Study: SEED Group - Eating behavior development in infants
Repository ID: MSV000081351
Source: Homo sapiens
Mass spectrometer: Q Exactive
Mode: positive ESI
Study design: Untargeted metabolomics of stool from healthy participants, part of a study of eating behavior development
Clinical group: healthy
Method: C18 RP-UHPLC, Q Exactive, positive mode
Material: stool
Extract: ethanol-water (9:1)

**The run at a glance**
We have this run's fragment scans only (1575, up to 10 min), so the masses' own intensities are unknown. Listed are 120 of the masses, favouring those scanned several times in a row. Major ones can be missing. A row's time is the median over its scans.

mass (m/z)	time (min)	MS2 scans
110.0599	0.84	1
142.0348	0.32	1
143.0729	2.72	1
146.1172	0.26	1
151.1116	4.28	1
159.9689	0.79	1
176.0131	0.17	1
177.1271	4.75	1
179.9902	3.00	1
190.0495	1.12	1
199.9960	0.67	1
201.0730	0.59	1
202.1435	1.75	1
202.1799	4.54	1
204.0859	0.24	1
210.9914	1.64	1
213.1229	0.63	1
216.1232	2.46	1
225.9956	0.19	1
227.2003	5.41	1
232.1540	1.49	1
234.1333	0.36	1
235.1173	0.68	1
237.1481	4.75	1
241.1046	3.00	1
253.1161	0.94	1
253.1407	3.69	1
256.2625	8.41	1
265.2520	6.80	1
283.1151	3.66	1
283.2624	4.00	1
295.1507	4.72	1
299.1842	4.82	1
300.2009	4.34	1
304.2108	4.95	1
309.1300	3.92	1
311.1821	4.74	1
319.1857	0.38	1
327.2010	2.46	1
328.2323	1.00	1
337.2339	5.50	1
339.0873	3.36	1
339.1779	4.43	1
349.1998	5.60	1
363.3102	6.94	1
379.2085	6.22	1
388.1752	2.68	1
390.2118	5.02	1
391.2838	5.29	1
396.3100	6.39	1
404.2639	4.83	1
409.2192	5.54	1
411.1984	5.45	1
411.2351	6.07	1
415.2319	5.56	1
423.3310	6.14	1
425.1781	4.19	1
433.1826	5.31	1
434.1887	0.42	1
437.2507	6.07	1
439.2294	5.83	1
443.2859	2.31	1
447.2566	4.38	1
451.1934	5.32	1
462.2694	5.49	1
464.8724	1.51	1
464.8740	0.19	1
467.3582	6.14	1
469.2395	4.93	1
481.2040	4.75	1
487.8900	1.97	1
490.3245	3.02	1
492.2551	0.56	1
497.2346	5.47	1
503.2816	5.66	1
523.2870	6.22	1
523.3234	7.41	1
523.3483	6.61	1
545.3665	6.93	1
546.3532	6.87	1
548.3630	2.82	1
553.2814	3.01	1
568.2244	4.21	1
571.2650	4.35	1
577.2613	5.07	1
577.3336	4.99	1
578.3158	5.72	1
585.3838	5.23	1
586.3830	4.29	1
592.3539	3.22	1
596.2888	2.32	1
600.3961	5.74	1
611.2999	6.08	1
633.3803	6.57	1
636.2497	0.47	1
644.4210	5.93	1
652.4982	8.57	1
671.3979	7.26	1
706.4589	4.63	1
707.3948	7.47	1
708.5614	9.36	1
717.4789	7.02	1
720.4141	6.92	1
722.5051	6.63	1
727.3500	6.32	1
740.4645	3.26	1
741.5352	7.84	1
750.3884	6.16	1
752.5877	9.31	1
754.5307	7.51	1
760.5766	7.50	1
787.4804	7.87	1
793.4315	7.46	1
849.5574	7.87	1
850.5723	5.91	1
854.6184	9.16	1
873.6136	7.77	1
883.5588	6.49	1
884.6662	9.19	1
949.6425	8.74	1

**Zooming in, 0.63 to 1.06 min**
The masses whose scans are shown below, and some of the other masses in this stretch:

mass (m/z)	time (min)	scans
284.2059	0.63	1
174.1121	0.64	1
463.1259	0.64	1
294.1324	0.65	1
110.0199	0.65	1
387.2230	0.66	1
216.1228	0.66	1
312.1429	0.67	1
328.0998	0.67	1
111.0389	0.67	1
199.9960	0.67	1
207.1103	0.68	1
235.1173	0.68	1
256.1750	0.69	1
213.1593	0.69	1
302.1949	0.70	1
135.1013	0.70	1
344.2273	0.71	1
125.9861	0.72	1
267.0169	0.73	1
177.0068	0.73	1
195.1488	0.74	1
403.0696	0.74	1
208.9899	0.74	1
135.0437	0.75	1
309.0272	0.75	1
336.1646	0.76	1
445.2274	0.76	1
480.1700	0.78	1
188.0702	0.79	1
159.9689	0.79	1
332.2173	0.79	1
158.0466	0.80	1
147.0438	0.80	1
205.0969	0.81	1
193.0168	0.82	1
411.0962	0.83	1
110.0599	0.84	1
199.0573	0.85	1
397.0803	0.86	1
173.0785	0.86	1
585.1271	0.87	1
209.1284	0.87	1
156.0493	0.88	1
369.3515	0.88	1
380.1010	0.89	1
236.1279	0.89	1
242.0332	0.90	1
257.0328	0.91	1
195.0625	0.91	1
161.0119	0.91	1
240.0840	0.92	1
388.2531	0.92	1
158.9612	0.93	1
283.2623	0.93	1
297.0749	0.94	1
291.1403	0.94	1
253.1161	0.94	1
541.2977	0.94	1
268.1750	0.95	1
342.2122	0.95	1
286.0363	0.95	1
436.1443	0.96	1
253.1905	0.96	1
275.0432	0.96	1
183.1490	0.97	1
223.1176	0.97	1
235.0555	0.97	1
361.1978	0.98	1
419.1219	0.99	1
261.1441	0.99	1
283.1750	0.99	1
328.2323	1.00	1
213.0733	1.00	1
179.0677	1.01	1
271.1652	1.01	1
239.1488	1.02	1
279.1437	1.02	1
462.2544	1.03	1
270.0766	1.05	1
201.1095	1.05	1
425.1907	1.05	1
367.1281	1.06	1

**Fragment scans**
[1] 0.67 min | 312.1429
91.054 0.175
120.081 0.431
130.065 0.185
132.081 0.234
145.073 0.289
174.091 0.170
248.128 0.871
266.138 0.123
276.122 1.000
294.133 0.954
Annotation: Level 3: related to the [M+H]+ ion of a known compound, O=CC(NC(Cc1ccccc1)C(=O)O)C(O)C(O)C(O)CO, with -O (-15.9949 Da). So [M+H]+ of C15H21NO6. The link is tentative.
Peaks: 91.054: C7H7+; 120.081: C8H10N+ (C7H12O6 lost); 130.065: C9H8N+ (C6H14O6 lost); 132.081: C9H10N+ (C6H12O6 lost); 174.091: C11H12NO+ (C4H10O5 lost); 248.128: C14H18NO3+ (CH2O2 + H2O lost); 266.138: C14H20NO4+ (CH2O2 lost); 276.122: C15H18NO4+ (2 H2O lost); 294.133: C15H20NO5+ (H2O lost)

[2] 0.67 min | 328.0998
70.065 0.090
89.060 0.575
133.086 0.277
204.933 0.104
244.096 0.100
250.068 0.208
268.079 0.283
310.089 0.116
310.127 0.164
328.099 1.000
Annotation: C12H19NNaO8+; most likely C12H19NO8 as [M+Na]+. No structure assigned. A better scan would help confirm this. Confidence 0.86.
Peaks: 70.065: C4H8N+; 89.060: C4H9O2+; 250.068: C10H13NNaO5+ (C2H6O3 lost); 268.079: C10H15NNaO6+ (C2H4O2 lost); 310.089: C12H17NNaO7+ (H2O lost); 328.099: C12H19NNaO8+ (precursor)

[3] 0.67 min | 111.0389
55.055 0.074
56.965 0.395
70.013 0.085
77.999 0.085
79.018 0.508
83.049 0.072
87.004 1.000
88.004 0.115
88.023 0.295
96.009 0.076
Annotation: No annotation.

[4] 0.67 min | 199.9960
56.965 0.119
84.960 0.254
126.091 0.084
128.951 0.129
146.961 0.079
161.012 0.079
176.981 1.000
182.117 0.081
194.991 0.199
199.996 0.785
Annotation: Reads as inorganic or metal-containing ion. Confidence 0.80.

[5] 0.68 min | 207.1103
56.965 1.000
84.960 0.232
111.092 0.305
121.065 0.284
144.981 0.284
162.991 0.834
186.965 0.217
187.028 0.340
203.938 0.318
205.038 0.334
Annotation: Tentative composition C9H16N2NaO2+. Another ion of the same compound would help confirm this. Some main peaks are unassigned, so the spectrum may be mixed.

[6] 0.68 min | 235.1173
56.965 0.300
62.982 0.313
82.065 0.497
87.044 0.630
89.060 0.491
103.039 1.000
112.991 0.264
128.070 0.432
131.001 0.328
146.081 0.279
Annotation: Tentative composition C10H19O6+. A better scan would help confirm this.

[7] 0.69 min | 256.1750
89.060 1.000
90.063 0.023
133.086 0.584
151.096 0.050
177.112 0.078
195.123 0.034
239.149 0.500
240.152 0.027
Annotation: Formula C10H22O6, ion [M+NH4]+. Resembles pentaethylene glycol (OCCOCCOCCOCCOCCO) but not peak for peak; possibly an isomer.
Peaks: 89.060: C4H9O2+; 177.112: C8H17O4+

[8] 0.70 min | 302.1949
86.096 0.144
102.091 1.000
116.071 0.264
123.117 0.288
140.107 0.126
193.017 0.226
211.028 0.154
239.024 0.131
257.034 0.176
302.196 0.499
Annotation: C15H28NO5+; most likely C15H27NO5 as [M+H]+. No structure assigned. A better scan would help confirm this. Confidence 0.71.
Ranked candidates for C15H27NO5 [M+H]+: CC1(C)CC(OC(=O)CCC(=O)O)CC(C)(C)N1CCO: 0.46; CC1(C)CC(O)CC(C)(C)N1CCOC(=O)CCC(=O)O: 0.03; CCON1C(C)(C)CC(OC(=O)CCC(=O)O)CC1(C)C: 0.03; other: 0.48
Peaks: 86.096: C5H12N+; 102.091: C5H12NO+; 116.071: C5H10NO2+ (C10H18O3 lost); 123.117: C9H15+ (C6H13NO5 lost); 140.107: C8H14NO+ (C7H14O4 lost); 302.196: C15H28NO5+ (precursor)

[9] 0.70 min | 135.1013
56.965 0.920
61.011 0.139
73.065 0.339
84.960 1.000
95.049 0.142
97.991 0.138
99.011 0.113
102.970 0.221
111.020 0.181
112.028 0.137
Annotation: C6H15O3+; most likely C6H14O3 as [M+H]+. No structure assigned. Some main peaks are unassigned, so the spectrum may be mixed.

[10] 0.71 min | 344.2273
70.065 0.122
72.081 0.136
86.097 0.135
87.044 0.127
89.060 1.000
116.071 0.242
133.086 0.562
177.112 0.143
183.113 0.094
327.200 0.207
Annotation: Ion formula C14H34NO8+; adduct and structure open. Confidence 1.00. Class: Organooxygen compounds.
Peaks: 87.044: C4H7O2+; 89.060: C4H9O2+; 177.112: C8H17O4+; 327.200: C14H31O8+ (NH3 lost)

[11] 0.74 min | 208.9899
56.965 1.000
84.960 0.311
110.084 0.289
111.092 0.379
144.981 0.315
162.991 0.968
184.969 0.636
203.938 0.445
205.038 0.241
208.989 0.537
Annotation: No annotation.

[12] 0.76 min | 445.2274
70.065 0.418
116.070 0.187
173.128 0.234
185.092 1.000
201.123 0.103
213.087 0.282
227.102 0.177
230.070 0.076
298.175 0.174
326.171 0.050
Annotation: Small ions: 173.128 C8H17N2O2+, 116.070 C5H10NO2+, 70.065 C4H8N+. Possible markers: 70.065 (proline immonium).

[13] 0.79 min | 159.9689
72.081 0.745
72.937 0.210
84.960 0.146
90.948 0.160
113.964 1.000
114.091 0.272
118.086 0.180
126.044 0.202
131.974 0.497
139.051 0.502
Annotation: Likely iron adduct ion: FeC3H6NO3+. A better scan would help confirm this. Confidence 0.95.

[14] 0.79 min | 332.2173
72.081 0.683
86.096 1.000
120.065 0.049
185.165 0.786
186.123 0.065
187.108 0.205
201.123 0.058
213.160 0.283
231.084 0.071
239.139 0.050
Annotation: C15H30N3O5+; most likely C15H29N3O5 as [M+H]+. No structure assigned. Confidence 0.96.
Ranked candidates for C15H29N3O5 [M+H]+: Leu-Val-Thr, CC(C)CC(N)C(=O)NC(C(=O)NC(C(=O)O)C(C)O)C(C)C: 0.09; Ile-Val-Thr, CCC(C)C(N)C(=O)NC(C(=O)NC(C(=O)O)C(C)O)C(C)C: 0.03; other: 0.88
Peaks: 72.081: C4H10N+; 86.096: C5H12N+; 120.065: C4H10NO3+; 185.165: C10H21N2O+ (C5H9NO4 lost); 186.123: C8H16N3O2+ (C7H14O3 lost); 187.108: C8H15N2O3+ (C7H15NO2 lost); 201.123: C9H17N2O3+ (C6H13NO2 lost); 213.160: C11H21N2O2+ (C4H9NO3 lost); 239.139: C12H19N2O3+

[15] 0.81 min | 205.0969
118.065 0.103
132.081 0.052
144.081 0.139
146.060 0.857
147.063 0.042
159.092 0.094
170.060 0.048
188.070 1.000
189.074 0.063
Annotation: Neutral formula C11H12N2O2 ([M+H]+); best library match Tryptophan, SMILES NC(Cc1c[nH]c2ccccc12)C(=O)O. Could also be O=C(O)CNCc1c[nH]c2ccccc12. Compound class: Organoheterocyclic compounds / Indoles and derivatives.
Peaks: 118.065: C8H8N+ (C3H5NO2 lost); 132.081: C9H10N+ (C2H3NO2 lost); 144.081: C10H10N+ (CH3NO2 lost); 146.060: C9H8NO+ (C2H5NO lost); 159.092: C10H11N2+ (CH2O2 lost); 170.060: C11H8NO+ (H2O + NH3 lost); 188.070: C11H10NO2+ (NH3 lost)

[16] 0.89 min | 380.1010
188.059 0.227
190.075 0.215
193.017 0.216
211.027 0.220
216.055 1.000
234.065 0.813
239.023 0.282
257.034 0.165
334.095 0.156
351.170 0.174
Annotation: Losses from the precursor: CH2O2 to 334.095.

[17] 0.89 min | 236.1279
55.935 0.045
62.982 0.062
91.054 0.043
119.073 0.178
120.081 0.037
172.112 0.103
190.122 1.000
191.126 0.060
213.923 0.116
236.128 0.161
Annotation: C13H18NO3+; most likely C13H17NO3 as [M+H]+. No structure assigned. Confidence 0.97. Class: Carboxylic acids and derivatives.
Ranked candidates for C13H17NO3 [M+H]+: CC(=O)C(C)NC(Cc1ccccc1)C(=O)O (in silico): 0.19; other: 0.81
Peaks: 91.054: C7H7+ (C6H11NO3 lost); 119.073: C8H9N+•; 172.112: C12H14N+ (CH2O2 + H2O lost); 190.122: C12H16NO+ (CH2O2 lost); 236.128: C13H18NO3+ (precursor)

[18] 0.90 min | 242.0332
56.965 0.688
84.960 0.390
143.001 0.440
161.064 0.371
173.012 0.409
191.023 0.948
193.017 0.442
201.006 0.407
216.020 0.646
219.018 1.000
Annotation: Unknown.

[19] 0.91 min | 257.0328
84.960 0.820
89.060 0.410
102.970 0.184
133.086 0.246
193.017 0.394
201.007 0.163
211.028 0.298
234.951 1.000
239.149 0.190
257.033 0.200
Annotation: Likely calcium adduct ion: CaC9H13O6+. Confidence 0.50.

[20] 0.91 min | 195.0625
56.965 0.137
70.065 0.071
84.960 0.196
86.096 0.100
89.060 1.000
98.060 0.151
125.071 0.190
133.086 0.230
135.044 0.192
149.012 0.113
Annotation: Tentative composition C8H12NaO4+. Another ion of the same compound would help confirm this. Confidence 0.60.
Peaks: 89.060: C4H9O2+ (C4H3NaO2 lost); 135.044: C8H7O2+

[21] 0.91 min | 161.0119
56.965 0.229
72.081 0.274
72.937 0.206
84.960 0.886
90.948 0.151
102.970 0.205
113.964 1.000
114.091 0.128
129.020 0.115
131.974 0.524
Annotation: Likely calcium adduct ion: CaC4H9O4+. A better scan would help confirm this. Confidence 0.68.

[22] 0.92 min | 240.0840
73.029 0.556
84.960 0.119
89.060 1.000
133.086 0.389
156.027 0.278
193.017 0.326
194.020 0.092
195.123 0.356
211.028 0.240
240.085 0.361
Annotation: Tentative composition C9H15NNaO5+. Another ion of the same compound would help confirm this. Confidence 0.51.
Peaks: 73.029: C3H5O2+ (C6H10NNaO3 lost); 89.060: C4H9O2+ (C5H6NNaO3 lost); 156.027: C4H7NNaO4+ (C5H8O lost); 240.085: C9H15NNaO5+ (precursor)

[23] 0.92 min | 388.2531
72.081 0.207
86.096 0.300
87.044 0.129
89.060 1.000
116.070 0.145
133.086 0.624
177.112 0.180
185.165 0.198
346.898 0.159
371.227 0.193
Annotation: Tentative composition C17H34N5O5+. A better scan would help confirm this. Confidence 0.65.
Peaks: 72.081: C4H10N+; 86.096: C5H12N+; 87.044: C4H7O2+; 116.070: C5H10NO2+; 185.165: C10H21N2O+; 371.227: C17H31N4O5+ (NH3 lost)

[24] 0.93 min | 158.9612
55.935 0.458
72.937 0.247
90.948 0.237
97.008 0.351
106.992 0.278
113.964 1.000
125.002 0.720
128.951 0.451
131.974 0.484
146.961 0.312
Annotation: Reads as inorganic or metal-containing ion. Confidence 0.80.

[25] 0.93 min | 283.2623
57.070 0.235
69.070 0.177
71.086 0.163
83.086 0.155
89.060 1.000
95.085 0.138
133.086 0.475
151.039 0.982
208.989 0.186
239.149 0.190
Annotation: Ion formula C18H35O2+; adduct and structure open. Confidence 1.00.
Peaks: 57.070: C4H9+; 69.070: C5H9+; 71.086: C5H11+; 83.086: C6H11+; 95.085: C7H11+ (C11H24O2 lost)

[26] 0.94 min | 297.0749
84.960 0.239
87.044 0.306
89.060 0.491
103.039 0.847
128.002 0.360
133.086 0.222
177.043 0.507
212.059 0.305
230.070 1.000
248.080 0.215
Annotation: Small ions: 103.039 C4H7O3+, 89.060 C4H9O2+, 87.044 C4H7O2+. Possible markers: 89.060 (polyethylene glycol unit).

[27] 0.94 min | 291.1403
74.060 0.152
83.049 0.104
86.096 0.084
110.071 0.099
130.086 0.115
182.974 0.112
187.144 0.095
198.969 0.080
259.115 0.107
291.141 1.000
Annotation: Losses from the precursor: CH4O to 259.115. Small ions: 110.071 C5H8N3+, 86.096 C5H12N+, 83.049 C5H7O+, 74.060 C3H8NO+. Possible markers: 110.071 (histidine immonium), 86.096 (leucine or isoleucine immonium).

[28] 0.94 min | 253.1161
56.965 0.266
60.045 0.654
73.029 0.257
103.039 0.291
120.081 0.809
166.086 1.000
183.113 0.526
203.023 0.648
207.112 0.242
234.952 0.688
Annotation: Losses from the precursor: CH2O2 to 207.112. Small ions: 103.039 C4H7O3+, 73.029 C3H5O2+, 60.045 C2H6NO+.

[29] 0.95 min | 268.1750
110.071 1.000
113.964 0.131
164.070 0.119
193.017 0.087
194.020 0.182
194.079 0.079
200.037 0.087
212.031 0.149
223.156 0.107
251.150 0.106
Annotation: Tentative composition C11H26NO6+. This spectrum alone may not be enough to confirm it.

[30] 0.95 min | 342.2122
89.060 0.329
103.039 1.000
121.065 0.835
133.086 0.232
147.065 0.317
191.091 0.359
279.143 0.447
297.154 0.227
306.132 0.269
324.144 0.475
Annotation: Tentative composition C14H32NO8+. A better scan would help confirm this. Confidence 0.75.
Peaks: 89.060: C4H9O2+; 103.039: C4H7O3+; 121.065: C8H9O+; 147.065: C6H11O4+; 279.143: C12H23O7+; 297.154: C12H25O8+ (C2H7N lost)

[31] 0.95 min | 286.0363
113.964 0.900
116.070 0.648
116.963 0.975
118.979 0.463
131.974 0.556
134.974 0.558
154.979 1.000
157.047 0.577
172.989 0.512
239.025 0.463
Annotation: Likely iron adduct ion: FeC10H16NO5+. Confidence 0.79.

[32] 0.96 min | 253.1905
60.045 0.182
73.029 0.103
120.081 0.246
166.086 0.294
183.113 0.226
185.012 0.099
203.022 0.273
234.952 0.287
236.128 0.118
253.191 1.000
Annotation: Tentative composition C14H25N2O2+. This spectrum alone may not be enough to confirm it. Confidence 0.67.
Peaks: 60.045: C2H6NO+ (C12H19NO lost); 73.029: C3H5O2+ (C11H20N2 lost); 120.081: C8H10N+ (C6H15NO2 lost); 166.086: C9H12NO2+ (C5H13N lost); 183.113: C9H15N2O2+ (C5H10 lost); 253.191: C14H25N2O2+ (precursor)

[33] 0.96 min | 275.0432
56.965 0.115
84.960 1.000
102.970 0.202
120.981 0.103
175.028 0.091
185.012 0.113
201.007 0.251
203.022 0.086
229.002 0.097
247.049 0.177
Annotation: Likely calcium adduct ion: CaC9H15O7+. Confidence 0.76.

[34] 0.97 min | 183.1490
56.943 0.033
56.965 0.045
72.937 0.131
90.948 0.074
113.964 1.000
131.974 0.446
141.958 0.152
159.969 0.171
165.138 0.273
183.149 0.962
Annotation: Tentative composition C10H19N2O+. Some main peaks are unassigned, so the spectrum may be mixed.

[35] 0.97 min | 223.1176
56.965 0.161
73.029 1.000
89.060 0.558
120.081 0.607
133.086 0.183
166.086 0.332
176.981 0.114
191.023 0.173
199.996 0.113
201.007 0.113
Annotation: Small ions: 120.081 C8H10N+, 89.060 C4H9O2+, 73.029 C3H5O2+. Possible markers: 120.081 (phenylalanine immonium), 89.060 (polyethylene glycol unit).

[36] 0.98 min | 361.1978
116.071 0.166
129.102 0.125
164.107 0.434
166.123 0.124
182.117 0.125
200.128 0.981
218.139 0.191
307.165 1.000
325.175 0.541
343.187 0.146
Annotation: C16H29N2O7+; most likely C16H28N2O7 as [M+H]+. No structure assigned. Confidence 0.77. Class: Carboxylic acids and derivatives.
Peaks: 116.071: C5H10NO2+; 129.102: C6H13N2O+; 164.107: C10H14NO+ (C6H15NO6 lost); 166.123: C10H16NO+ (C6H13NO6 lost); 182.117: C10H16NO2+ (C6H13NO5 lost); 200.128: C10H18NO3+ (C6H11NO4 lost); 218.139: C10H20NO4+ (C6H9NO3 lost); 307.165: C16H23N2O4+ (3 H2O lost); 325.175: C16H25N2O5+ (2 H2O lost); 343.187: C16H27N2O6+ (H2O lost)

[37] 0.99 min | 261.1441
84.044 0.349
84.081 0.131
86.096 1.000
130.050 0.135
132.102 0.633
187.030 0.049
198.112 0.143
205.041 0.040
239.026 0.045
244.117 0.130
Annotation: C11H20N2O5, seen as [M+H]+. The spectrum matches gamma-Glutamylleucine, CC(C)CC(N=C(O)CCC(N)C(=O)O)C(=O)O (MSI level 2). Isomers are not excluded. Compound class: Organic acids and derivatives > Carboxylic acids and derivatives.
Peaks: 84.044: C4H6NO+ (C7H15NO4 lost); 86.096: C5H12N+ (C6H9NO5 lost); 130.050: C5H8NO3+ (C6H13NO2 lost); 132.102: C6H14NO2+ (C5H7NO3 lost); 198.112: C10H16NO3+ (CH5NO2 lost); 244.117: C11H18NO5+ (NH3 lost)

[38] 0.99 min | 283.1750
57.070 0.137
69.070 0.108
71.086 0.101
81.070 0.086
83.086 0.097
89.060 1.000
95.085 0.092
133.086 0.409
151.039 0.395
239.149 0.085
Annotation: Likely Hexaethylene glycol, OCCOCCOCCOCCOCCOCCO (C12H26O7, [M+H]+). Confidence 0.78.
Ranked candidates for C12H26O7 [M+H]+: Hexaethylene glycol, OCCOCCOCCOCCOCCOCCO: 0.78; other: 0.22
Peaks: 57.070: C4H9+; 69.070: C5H9+; 71.086: C5H11+; 81.070: C6H9+; 83.086: C6H11+; 89.060: C4H9O2+ (C8H18O5 lost); 95.085: C7H11+; 239.149: C10H23O6+ (C2H4O lost)

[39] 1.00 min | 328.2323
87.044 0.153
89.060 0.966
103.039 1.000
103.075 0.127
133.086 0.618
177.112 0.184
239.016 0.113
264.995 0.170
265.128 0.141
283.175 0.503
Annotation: C14H34NO7+; most likely C14H30O7 as [M+NH4]+. No structure assigned. Confidence 0.86. Class: Organooxygen compounds.
Ranked candidates for C14H30O7 [M+NH4]+: CCOCCOCCOCCOCCOCCOCCO: 0.38; CCC(O)COCCOCCOCCOCCOCCO: 0.04; other: 0.58
Peaks: 87.044: C4H7O2+; 89.060: C4H9O2+; 103.039: C4H7O3+; 103.075: C5H11O2+; 177.112: C8H17O4+; 283.175: C12H27O7+ (C2H7N lost)

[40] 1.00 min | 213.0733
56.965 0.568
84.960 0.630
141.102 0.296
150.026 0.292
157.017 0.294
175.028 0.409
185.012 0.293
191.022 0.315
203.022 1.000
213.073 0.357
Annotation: Tentative composition C8H14NaO5+. Another ion of the same compound would help confirm this. Some main peaks are unassigned, so the spectrum may be mixed.

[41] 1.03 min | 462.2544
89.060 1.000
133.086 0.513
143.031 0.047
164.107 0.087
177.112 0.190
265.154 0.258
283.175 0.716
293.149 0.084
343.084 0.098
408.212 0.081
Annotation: C18H40NO12+; most likely C18H36O12 as [M+NH4]+. No structure assigned. Confidence 0.94. Class: Organooxygen compounds.
Ranked candidates for C18H36O12 [M+NH4]+: OCCOCCOCCOCCOCCOCCOC1OC(CO)C(O)C(O)C1O (in silico): 0.20; other: 0.80
Peaks: 89.060: C4H9O2+; 164.107: C10H14NO+; 177.112: C8H17O4+; 283.175: C12H27O7+ (C6H13NO5 lost)

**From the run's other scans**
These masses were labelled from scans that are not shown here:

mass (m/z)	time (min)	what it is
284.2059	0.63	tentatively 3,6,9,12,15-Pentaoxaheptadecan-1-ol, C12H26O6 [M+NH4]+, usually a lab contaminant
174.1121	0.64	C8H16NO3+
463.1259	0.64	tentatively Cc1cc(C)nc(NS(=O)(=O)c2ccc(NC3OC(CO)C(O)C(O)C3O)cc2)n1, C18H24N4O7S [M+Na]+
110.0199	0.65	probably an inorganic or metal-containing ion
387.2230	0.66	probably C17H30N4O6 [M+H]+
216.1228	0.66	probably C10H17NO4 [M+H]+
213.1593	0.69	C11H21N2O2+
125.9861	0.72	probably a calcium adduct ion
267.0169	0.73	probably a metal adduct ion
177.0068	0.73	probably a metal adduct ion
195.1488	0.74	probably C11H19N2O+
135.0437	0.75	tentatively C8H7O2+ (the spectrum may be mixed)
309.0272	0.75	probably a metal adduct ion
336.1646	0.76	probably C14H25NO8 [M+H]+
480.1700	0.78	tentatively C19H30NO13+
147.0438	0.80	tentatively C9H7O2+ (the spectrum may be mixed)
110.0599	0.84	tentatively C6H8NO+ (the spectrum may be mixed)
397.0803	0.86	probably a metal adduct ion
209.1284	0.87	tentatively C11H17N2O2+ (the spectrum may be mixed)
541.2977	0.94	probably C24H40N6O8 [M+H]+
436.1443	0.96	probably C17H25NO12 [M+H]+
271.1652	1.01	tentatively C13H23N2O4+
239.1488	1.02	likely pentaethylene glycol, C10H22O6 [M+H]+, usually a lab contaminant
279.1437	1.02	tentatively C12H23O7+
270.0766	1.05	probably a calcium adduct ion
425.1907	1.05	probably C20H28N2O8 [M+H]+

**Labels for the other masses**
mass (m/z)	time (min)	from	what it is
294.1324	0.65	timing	probably [M+H-H2O]+ of the molecule that gives 312.1429 (C15H21NO6)
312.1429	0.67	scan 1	probably C15H21NO6 [M+H]+
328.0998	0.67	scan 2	probably C12H19NO8 [M+Na]+
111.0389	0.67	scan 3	unknown
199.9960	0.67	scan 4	probably an inorganic or metal-containing ion
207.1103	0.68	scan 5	tentatively C9H16N2NaO2+ (the spectrum may be mixed)
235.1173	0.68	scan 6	tentatively C10H19O6+
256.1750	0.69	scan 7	tentatively pentaethylene glycol or an isomer, C10H22O6 [M+NH4]+, usually a lab contaminant
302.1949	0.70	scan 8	probably C15H27NO5 [M+H]+
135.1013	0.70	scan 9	probably C6H14O3 [M+H]+ (the spectrum may be mixed)
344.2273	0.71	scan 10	C14H34NO8+
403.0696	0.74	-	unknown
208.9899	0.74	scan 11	unknown
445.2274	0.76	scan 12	unknown
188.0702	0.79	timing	probably [M+H-NH3]+ of the molecule that gives 205.0969 (putatively Tryptophan or an isomer)
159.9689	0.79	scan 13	probably an iron adduct ion
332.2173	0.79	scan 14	probably C15H29N3O5 [M+H]+
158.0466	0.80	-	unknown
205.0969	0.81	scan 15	putatively Tryptophan or an isomer, C11H12N2O2 [M+H]+
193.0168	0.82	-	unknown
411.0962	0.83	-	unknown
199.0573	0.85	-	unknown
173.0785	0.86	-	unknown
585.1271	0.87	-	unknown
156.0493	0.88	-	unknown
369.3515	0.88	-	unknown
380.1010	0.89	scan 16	unknown
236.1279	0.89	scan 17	probably C13H17NO3 [M+H]+
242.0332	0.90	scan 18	unknown
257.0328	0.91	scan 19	probably a calcium adduct ion
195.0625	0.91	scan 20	tentatively C8H12NaO4+
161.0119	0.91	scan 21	probably a calcium adduct ion
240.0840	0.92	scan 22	tentatively C9H15NNaO5+
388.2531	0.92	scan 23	tentatively C17H34N5O5+
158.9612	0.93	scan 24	probably an inorganic or metal-containing ion
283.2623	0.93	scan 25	C18H35O2+
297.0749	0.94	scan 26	unknown
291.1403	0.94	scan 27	unknown
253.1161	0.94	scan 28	unknown
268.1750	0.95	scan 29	tentatively C11H26NO6+
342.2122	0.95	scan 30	tentatively C14H32NO8+
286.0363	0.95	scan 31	probably an iron adduct ion
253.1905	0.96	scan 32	tentatively C14H25N2O2+
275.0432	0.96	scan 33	probably a calcium adduct ion
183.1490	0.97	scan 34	tentatively C10H19N2O+ (the spectrum may be mixed)
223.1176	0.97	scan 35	unknown
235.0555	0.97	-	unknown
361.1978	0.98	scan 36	probably C16H28N2O7 [M+H]+
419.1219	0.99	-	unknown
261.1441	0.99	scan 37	putatively gamma-Glutamylleucine or an isomer, C11H20N2O5 [M+H]+
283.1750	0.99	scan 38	likely Hexaethylene glycol, C12H26O7 [M+H]+, usually a lab contaminant
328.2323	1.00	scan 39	probably C14H30O7 [M+NH4]+
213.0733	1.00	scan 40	tentatively C8H14NaO5+ (the spectrum may be mixed)
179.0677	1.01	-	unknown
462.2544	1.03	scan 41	probably C18H36O12 [M+NH4]+
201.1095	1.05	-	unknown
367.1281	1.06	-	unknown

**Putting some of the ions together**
- At 0.67 min, 2 masses probably come from one molecule, C15H21NO6: 312.1429 [M+H]+ and 294.1324 [M+H-H2O]+.
- At 0.81 min, 2 masses probably come from one molecule, putatively Tryptophan or an isomer (C11H12N2O2): 205.0969 [M+H]+ and 188.0702 [M+H-NH3]+.